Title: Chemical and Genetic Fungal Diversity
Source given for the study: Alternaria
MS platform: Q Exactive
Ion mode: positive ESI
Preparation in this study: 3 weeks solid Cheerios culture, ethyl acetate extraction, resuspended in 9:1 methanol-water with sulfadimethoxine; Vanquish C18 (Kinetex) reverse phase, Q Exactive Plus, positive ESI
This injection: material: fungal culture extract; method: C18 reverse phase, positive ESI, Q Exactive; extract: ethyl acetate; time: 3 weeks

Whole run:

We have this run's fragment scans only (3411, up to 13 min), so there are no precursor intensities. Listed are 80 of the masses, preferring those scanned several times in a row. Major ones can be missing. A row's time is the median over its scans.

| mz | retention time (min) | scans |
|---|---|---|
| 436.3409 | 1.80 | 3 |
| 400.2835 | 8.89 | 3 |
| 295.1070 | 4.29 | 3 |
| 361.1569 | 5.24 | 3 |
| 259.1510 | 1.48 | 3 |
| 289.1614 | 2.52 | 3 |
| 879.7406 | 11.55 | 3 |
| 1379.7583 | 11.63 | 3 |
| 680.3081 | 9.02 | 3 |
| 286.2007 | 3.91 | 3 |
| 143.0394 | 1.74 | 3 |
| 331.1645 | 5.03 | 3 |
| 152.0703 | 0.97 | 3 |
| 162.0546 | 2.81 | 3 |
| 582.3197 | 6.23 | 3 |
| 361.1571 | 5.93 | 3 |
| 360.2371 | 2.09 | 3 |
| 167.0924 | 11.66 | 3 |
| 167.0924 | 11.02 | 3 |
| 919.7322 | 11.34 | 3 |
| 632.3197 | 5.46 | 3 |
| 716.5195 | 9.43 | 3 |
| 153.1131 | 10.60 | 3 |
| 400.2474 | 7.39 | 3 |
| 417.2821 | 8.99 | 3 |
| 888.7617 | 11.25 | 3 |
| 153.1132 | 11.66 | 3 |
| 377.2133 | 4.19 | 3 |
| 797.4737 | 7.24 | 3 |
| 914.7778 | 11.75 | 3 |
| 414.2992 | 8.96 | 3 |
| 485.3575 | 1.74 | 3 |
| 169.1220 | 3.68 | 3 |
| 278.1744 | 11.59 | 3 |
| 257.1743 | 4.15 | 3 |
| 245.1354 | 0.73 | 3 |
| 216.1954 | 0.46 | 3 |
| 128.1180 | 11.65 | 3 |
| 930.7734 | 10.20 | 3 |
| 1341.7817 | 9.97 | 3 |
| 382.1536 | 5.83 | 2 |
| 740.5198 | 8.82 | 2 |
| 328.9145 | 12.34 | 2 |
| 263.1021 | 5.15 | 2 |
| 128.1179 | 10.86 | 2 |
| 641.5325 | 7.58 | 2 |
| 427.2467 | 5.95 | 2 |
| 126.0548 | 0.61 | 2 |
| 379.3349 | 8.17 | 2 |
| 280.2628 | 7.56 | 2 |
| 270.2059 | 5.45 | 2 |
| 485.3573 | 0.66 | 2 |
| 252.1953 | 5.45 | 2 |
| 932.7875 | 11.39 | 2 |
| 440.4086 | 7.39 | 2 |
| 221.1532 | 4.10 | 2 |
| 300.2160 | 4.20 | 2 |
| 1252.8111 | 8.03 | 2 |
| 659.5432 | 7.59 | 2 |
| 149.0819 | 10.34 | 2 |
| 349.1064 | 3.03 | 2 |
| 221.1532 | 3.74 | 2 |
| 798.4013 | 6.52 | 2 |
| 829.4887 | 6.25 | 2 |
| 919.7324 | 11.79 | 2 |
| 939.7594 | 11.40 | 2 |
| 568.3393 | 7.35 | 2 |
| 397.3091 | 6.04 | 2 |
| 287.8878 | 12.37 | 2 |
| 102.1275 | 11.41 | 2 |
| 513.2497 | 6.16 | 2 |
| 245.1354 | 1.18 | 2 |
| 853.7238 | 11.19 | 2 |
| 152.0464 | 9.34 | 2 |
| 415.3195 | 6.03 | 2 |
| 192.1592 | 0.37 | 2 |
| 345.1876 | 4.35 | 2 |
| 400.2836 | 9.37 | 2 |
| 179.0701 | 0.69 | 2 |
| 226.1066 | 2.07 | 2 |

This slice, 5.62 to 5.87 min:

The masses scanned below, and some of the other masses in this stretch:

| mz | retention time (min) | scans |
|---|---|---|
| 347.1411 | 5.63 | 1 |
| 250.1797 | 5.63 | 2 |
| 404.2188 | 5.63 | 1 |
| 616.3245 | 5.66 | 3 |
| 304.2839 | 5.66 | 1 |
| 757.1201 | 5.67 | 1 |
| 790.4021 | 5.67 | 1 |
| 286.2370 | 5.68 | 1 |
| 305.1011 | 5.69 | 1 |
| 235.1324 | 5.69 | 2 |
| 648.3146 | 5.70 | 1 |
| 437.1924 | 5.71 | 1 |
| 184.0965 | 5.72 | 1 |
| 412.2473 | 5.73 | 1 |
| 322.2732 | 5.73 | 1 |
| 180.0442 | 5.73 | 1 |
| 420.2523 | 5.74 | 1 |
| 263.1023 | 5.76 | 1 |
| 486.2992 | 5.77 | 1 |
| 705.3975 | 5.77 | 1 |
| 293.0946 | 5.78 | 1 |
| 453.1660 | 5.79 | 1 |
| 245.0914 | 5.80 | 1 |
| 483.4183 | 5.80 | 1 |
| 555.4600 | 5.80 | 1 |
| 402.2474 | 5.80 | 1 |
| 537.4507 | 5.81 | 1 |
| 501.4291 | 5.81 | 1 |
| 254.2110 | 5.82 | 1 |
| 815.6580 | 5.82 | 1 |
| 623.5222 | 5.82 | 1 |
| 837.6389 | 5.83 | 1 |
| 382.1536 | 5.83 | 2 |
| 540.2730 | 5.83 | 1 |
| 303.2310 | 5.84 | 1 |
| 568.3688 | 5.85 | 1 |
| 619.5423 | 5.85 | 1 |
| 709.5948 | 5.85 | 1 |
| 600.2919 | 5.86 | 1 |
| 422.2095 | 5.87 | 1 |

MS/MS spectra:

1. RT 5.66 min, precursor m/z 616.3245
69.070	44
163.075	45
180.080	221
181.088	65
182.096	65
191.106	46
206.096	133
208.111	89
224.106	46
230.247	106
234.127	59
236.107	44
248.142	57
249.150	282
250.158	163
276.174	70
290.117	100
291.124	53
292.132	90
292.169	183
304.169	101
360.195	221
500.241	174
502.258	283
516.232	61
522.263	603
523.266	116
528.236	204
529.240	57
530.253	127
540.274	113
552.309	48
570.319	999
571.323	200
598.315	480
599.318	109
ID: Best ion formula, uncertain: C37H46NO7+. Confidence 0.57.
Peak formulas, by exact mass:
  69.070 C5H9+
  163.075 C10H11O2+
  180.080 C13H10N+
  182.096 C13H12N+
  191.106 C12H15O2+
  206.096 C15H12N+
  208.111 C15H14N+
  224.106 C15H14NO+
  230.247 C14H32NO+
  234.127 C17H16N+
  236.107 C16H14NO+
  248.142 C18H18N+
  249.150 C18H19N+•
  250.158 C18H20N+
  276.174 C20H22N+
  290.117 C19H16NO2+
  292.132 C19H18NO2+
  292.169 C20H22NO+
  304.169 C21H22NO+
  360.195 C24H26NO2+
  500.241 C31H34NO5+
  502.258 C31H36NO5+
  522.263 C34H36NO4+
  528.236 C32H34NO6+
  530.253 C32H36NO6+
  540.274 C34H38NO5+
  552.309 C36H42NO4+
  570.319 C36H44NO5+
  598.315 C37H44NO6+

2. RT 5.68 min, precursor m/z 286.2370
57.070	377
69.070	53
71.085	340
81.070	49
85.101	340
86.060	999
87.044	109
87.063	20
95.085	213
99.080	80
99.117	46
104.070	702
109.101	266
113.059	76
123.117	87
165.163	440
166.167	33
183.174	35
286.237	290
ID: C16H32NO3+; most likely C16H31NO3 as [M+H]+. No structure assigned. Confidence 0.87. Likely class: Carboxylic acids and derivatives.
Peak formulas, by exact mass:
  57.070 C4H9+
  69.070 C5H9+
  71.085 C5H11+
  81.070 C6H9+
  85.101 C6H13+
  86.060 C4H8NO+
  87.044 C4H7O2+
  95.085 C7H11+
  99.080 C6H11O+
  99.117 C7H15+
  104.070 C4H10NO2+
  109.101 C8H13+
  113.059 C6H9O2+
  123.117 C9H15+
  165.163 C12H21+
  286.237 C16H32NO3+ (precursor)

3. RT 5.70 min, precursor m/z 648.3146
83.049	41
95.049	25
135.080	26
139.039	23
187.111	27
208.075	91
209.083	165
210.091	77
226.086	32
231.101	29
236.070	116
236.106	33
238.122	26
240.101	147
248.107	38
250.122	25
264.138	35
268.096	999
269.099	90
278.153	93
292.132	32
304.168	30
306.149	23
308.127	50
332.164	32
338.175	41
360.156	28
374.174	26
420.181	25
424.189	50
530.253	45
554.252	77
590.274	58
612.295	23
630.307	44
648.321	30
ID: Ranked ion formulas (unconfirmed): C37H46NO9+, score 0.80. If C37H46NO9+: assigned ions: 590.274 C34H40NO8+, 554.252 C34H36NO6+, 530.253 C32H36NO6+, 424.189 C28H26NO3+, 338.175 C21H24NO3+, 308.127 C19H18NO3+, 278.153 C19H20NO+, 268.096 C16H14NO3+, 240.101 C15H14NO2+, 236.070 C15H10NO2+, 210.091 C14H12NO+, 208.075 C14H10NO+, 83.049 C5H7O+. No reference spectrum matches.

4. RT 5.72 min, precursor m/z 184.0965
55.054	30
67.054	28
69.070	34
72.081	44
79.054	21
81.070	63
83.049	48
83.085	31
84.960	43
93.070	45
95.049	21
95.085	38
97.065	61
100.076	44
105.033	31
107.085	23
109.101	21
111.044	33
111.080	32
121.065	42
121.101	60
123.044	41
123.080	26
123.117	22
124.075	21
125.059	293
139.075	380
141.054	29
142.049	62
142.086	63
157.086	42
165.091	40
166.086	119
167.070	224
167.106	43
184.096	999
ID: C9H14NO3+; most likely C9H13NO3 as [M+H]+. No structure assigned. Confidence 0.92.
Possible structures for C9H13NO3 [M+H]+ (probability):
  3-Aipta, CC(=O)C1=C(O)C(C(C)C)NC1=O 0.20
  something else 0.80
Peak formulas, by exact mass:
  55.054 C4H7+
  67.054 C5H7+
  69.070 C5H9+
  72.081 C4H10N+
  79.054 C6H7+
  81.070 C6H9+
  83.049 C5H7O+
  83.085 C6H11+
  93.070 C7H9+
  95.049 C6H7O+
  95.085 C7H11+
  97.065 C6H9O+
  100.076 C5H10NO+
  105.033 C7H5O+
  107.085 C8H11+
  109.101 C8H13+
  111.044 C6H7O2+
  111.080 C7H11O+
  121.065 C8H9O+
  123.044 C7H7O2+
  123.080 C8H11O+
  124.075 C7H10NO+
  125.059 C7H9O2+
  139.075 C8H11O2+
  141.054 C7H9O3+
  142.049 C6H8NO3+
  142.086 C7H12NO2+
  157.086 C8H13O3+
  166.086 C9H12NO2+
  167.070 C9H11O3+
  184.096 C9H14NO3+ (precursor)

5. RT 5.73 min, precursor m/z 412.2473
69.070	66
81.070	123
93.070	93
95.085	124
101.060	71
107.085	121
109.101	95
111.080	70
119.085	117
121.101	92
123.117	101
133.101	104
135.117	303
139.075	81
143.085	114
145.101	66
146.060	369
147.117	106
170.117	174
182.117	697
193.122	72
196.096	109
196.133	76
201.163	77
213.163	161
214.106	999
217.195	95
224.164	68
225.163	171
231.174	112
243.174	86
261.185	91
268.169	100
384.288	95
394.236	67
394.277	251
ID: Best ion formula, uncertain: C25H34NO4+. Confidence 0.86.
Peak formulas, by exact mass:
  69.070 C5H9+
  81.070 C6H9+
  93.070 C7H9+
  95.085 C7H11+
  101.060 C5H9O2+
  107.085 C8H11+
  109.101 C8H13+
  111.080 C7H11O+
  119.085 C9H11+
  121.101 C9H13+
  123.117 C9H15+
  133.101 C10H13+
  135.117 C10H15+
  139.075 C8H11O2+
  143.085 C11H11+
  145.101 C11H13+
  146.060 C9H8NO+
  147.117 C11H15+
  170.117 C9H16NO2+
  182.117 C10H16NO2+
  193.122 C12H17O2+
  196.096 C10H14NO3+
  196.133 C11H18NO2+
  201.163 C15H21+
  213.163 C16H21+
  214.106 C10H16NO4+
  217.195 C16H25+
  224.164 C13H22NO2+
  225.163 C17H21+
  231.174 C16H23O+
  243.174 C17H23O+
  261.185 C17H25O2+
  268.169 C18H22NO+
  394.236 C25H32NO3+

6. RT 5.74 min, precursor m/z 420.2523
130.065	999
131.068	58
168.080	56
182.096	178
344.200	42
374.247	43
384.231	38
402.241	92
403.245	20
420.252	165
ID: C27H34NO3+; most likely C27H33NO3 as [M+H]+. No structure assigned. Confidence 0.93.
Possible structures for C27H33NO3 [M+H]+ (probability):
  13-Desoxypaxilline, CC(C)(O)C1OC2CCC3(C)C(CCC4Cc5c([nH]c6ccccc56)C43C)C2=CC1=O 0.08
  CC(C)C1OC2CCC3(C)C(O)(CCC4Cc5c([nH]c6ccccc56)C43C)C2=CC1=O (in silico) 0.04
  something else 0.88
Peak formulas, by exact mass:
  130.065 C9H8N+
  168.080 C12H10N+
  182.096 C13H12N+
  344.200 C24H26NO+
  374.247 C26H32NO+
  402.241 C27H32NO2+
  420.252 C27H34NO3+ (precursor)

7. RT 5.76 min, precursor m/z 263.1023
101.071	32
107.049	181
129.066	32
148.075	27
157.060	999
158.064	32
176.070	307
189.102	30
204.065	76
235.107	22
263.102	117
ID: C13H15N2O4+; most likely C13H14N2O4 as [M+H]+. No structure assigned. Confidence 0.92.
Possible structures for C13H14N2O4 [M+H]+ (probability):
  CN1C(=O)C(=O)N(C)C(Cc2ccc(O)cc2)C1=O (in silico) 0.21
  something else 0.79
Peak formulas, by exact mass:
  107.049 C7H7O+
  157.060 C6H9N2O3+
  176.070 C10H10NO2+
  204.065 C11H10NO3+
  263.102 C13H15N2O4+ (precursor)

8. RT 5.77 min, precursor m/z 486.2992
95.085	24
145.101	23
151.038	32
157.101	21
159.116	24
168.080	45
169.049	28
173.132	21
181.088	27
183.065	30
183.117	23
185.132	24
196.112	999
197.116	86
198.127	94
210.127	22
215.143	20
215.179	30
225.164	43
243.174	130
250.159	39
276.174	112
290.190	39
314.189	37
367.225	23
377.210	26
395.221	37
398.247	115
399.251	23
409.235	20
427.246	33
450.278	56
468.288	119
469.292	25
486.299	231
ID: Ion formula C32H40NO3+; adduct and structure open. Confidence 0.95.
Peak formulas, by exact mass:
  168.080 C12H10N+
  196.112 C14H14N+
  198.127 C14H16N+
  225.164 C17H21+
  243.174 C17H23O+
  276.174 C20H22N+
  398.247 C28H32NO+
  450.278 C32H36NO+
  468.288 C32H38NO2+
  486.299 C32H40NO3+ (precursor)

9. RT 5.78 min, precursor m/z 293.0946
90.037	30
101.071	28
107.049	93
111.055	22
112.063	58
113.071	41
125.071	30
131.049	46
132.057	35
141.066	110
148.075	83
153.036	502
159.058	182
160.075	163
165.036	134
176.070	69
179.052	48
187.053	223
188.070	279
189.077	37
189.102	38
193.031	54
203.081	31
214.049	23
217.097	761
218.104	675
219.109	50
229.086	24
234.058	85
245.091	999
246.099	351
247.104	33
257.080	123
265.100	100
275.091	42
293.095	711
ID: C14H17N2O3S+; most likely C14H16N2O3S as [M+H]+. No structure assigned. Confidence 1.00. Likely class: Carboxylic acids and derivatives.
Possible structures for C14H16N2O3S [M+H]+ (probability):
  CSC1C(=O)N(C)C(=Cc2ccc(O)cc2)C(=O)N1C (in silico) 0.15
  something else 0.85
Peak formulas, by exact mass:
  107.049 C7H7O+
  113.071 C5H9N2O+
  131.049 C9H7O+
  141.066 C6H9N2O2+
  148.075 C9H10NO+
  153.036 C8H9OS+
  159.058 C6H11N2OS+
  160.075 C10H10NO+
  165.036 C9H9OS+
  176.070 C10H10NO2+
  179.052 C10H11OS+
  187.053 C7H11N2O2S+
  188.070 C11H10NO2+
  193.031 C10H9O2S+
  217.097 C12H13N2O2+
  218.104 C12H14N2O2+•
  234.058 C12H12NO2S+
  245.091 C13H13N2O3+
  246.099 C13H14N2O3+•
  265.100 C13H17N2O2S+
  293.095 C14H17N2O3S+ (precursor)

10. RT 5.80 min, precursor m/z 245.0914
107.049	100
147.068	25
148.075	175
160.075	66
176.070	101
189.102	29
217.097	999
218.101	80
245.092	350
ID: Ion formula C13H13N2O3+; adduct and structure open. May be an in-source fragment. Confidence 0.98.
Peak formulas, by exact mass:
  107.049 C7H7O+
  148.075 C9H10NO+
  160.075 C10H10NO+
  176.070 C10H10NO2+
  217.097 C12H13N2O2+
  245.092 C13H13N2O3+ (precursor)

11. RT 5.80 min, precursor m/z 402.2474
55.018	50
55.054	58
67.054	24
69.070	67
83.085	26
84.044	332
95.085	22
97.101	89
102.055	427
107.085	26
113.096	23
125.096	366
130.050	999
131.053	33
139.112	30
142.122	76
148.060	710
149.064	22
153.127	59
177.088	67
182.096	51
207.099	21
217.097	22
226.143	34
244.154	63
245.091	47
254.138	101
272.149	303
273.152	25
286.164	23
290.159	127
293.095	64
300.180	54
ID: C20H36NO7+; most likely C20H35NO7 as [M+H]+. No structure assigned. Confidence 0.81.
Peak formulas, by exact mass:
  55.018 C3H3O+
  55.054 C4H7+
  69.070 C5H9+
  84.044 C4H6NO+
  97.101 C7H13+
  102.055 C4H8NO2+
  125.096 C8H13O+
  130.050 C5H8NO3+
  142.122 C8H16NO+
  148.060 C5H10NO4+
  153.127 C10H17O+
  182.096 C13H12N+
  244.154 C12H22NO4+
  254.138 C13H20NO4+
  272.149 C13H22NO5+
  290.159 C13H24NO6+
  300.180 C15H26NO5+

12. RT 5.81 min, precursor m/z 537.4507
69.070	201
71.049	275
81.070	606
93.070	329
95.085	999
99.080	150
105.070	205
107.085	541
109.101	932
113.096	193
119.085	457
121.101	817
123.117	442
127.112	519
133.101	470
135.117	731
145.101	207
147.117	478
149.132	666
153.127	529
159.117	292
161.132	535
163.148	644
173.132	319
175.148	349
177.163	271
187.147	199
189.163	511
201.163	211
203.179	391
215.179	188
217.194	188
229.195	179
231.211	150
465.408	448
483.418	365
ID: Best ion formula, uncertain: C33H61O5+. This ion alone may not settle the call. Confidence 0.70.
Peak formulas, by exact mass:
  69.070 C5H9+
  71.049 C4H7O+
  81.070 C6H9+
  93.070 C7H9+
  95.085 C7H11+
  99.080 C6H11O+
  105.070 C8H9+
  107.085 C8H11+
  109.101 C8H13+
  113.096 C7H13O+
  119.085 C9H11+
  121.101 C9H13+
  123.117 C9H15+
  127.112 C8H15O+
  133.101 C10H13+
  135.117 C10H15+
  145.101 C11H13+
  147.117 C11H15+
  149.132 C11H17+
  153.127 C10H17O+
  159.117 C12H15+
  161.132 C12H17+
  163.148 C12H19+
  173.132 C13H17+
  175.148 C13H19+
  177.163 C13H21+
  187.147 C14H19+
  189.163 C14H21+
  201.163 C15H21+
  203.179 C15H23+
  215.179 C16H23+
  217.194 C16H25+
  229.195 C17H25+
  231.211 C17H27+
  465.408 C33H53O+
  483.418 C33H55O2+

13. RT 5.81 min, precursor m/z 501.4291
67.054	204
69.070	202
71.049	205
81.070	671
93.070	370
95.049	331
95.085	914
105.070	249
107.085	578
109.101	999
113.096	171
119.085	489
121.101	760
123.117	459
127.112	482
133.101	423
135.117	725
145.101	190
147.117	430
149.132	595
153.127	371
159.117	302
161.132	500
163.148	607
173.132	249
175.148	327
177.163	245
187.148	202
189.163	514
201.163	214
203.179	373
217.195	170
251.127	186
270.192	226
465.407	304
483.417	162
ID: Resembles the [M+H]+ spectrum of Uvaol (CC1CCC2(CO)CCC3(C)C(=CCC4C5(C)CCC(O)C(C)(C)C5CCC43C)C2C1C, m/z 443.3884); the precursor differs by +C3H6O. 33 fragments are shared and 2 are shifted. Ion C33H57O3+, neutral C33H56O3. Treat the relationship as a lead only.
Peak formulas, by exact mass:
  67.054 C5H7+
  69.070 C5H9+
  81.070 C6H9+
  93.070 C7H9+
  95.085 C7H11+
  105.070 C8H9+
  107.085 C8H11+
  109.101 C8H13+
  113.096 C7H13O+
  119.085 C9H11+
  121.101 C9H13+
  123.117 C9H15+
  127.112 C8H15O+
  133.101 C10H13+
  135.117 C10H15+
  145.101 C11H13+
  147.117 C11H15+
  149.132 C11H17+
  153.127 C10H17O+
  159.117 C12H15+
  161.132 C12H17+
  163.148 C12H19+
  173.132 C13H17+
  175.148 C13H19+
  177.163 C13H21+
  187.148 C14H19+
  189.163 C14H21+
  201.163 C15H21+
  203.179 C15H23+
  217.195 C16H25+

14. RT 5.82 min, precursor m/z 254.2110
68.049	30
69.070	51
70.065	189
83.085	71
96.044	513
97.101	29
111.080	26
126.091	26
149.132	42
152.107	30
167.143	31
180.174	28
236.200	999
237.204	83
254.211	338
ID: Ion formula C15H28NO2+; adduct and structure open. Confidence 1.00.
Peak formulas, by exact mass:
  69.070 C5H9+
  70.065 C4H8N+
  83.085 C6H11+
  96.044 C5H6NO+
  149.132 C11H17+
  236.200 C15H26NO+
  254.211 C15H28NO2+ (precursor)

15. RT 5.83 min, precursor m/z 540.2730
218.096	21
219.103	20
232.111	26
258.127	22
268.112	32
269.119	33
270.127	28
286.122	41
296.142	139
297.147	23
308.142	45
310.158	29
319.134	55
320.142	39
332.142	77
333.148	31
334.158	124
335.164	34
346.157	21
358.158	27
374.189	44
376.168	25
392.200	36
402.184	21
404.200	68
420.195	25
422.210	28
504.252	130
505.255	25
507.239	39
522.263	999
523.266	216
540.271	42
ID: The ion is best explained as C34H38NO5+.
Peak formulas, by exact mass:
  286.122 C20H16NO+
  296.142 C22H18N+
  308.142 C23H18N+
  332.142 C25H18N+
  334.158 C25H20N+
  374.189 C28H24N+
  404.200 C29H26NO+
  504.252 C34H34NO3+
  522.263 C34H36NO4+
  540.271 C34H38NO5+ (precursor)

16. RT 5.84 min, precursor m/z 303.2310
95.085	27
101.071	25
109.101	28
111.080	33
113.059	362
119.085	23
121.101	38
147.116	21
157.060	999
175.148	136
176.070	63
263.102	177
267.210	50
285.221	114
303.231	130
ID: Best ion formula, uncertain: C20H31O2+. Much of the strong signal is not assigned to this ion.

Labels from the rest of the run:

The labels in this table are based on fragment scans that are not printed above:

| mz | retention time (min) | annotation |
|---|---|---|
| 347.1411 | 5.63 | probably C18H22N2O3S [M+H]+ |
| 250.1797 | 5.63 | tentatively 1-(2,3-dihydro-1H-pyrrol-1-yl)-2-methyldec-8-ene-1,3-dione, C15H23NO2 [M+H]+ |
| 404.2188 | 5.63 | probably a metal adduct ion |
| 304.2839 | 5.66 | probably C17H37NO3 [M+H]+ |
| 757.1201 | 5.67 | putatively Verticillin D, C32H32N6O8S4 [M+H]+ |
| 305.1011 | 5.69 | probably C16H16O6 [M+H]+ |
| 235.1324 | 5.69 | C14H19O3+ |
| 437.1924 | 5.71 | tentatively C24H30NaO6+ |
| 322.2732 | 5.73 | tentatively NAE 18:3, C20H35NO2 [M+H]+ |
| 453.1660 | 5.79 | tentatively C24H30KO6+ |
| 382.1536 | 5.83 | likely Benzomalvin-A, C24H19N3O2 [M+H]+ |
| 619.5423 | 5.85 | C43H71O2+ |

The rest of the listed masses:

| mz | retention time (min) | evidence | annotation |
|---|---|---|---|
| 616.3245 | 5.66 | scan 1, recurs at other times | tentatively C37H46NO7+ (perhaps background, or a peak's tail) |
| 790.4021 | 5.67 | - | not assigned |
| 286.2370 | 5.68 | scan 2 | probably C16H31NO3 [M+H]+ |
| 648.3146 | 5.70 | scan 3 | not assigned |
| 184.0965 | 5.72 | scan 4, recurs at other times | probably C9H13NO3 [M+H]+ (perhaps background, or a peak's tail) |
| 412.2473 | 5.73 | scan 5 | tentatively C25H34NO4+ |
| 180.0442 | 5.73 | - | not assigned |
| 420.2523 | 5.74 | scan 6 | probably C27H33NO3 [M+H]+ |
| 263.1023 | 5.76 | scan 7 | probably C13H14N2O4 [M+H]+ |
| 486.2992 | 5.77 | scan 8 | C32H40NO3+ |
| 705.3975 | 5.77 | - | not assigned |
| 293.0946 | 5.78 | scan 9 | probably C14H16N2O3S [M+H]+ |
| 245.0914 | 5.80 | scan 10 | C13H13N2O3+ |
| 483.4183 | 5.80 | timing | probably [M+H-H2O]+ of the molecule that gives 501.4291 (C33H56O3) |
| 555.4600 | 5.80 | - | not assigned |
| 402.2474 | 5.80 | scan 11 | probably C20H35NO7 [M+H]+ |
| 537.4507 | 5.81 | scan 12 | tentatively C33H61O5+ |
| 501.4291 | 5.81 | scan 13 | probably C33H56O3 [M+H]+ |
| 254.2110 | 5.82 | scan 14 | C15H28NO2+ |
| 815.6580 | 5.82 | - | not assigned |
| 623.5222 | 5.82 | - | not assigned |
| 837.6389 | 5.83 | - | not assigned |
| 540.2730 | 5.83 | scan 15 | C34H38NO5+ |
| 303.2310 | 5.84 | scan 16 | tentatively C20H31O2+ (the spectrum may be mixed) |
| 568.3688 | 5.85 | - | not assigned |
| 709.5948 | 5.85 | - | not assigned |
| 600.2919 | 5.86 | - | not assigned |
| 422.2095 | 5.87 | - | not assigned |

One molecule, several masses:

- At 5.81 min, 2 masses probably come from one molecule, C33H56O3: 501.4291 [M+H]+ and 483.4183 [M+H-H2O]+.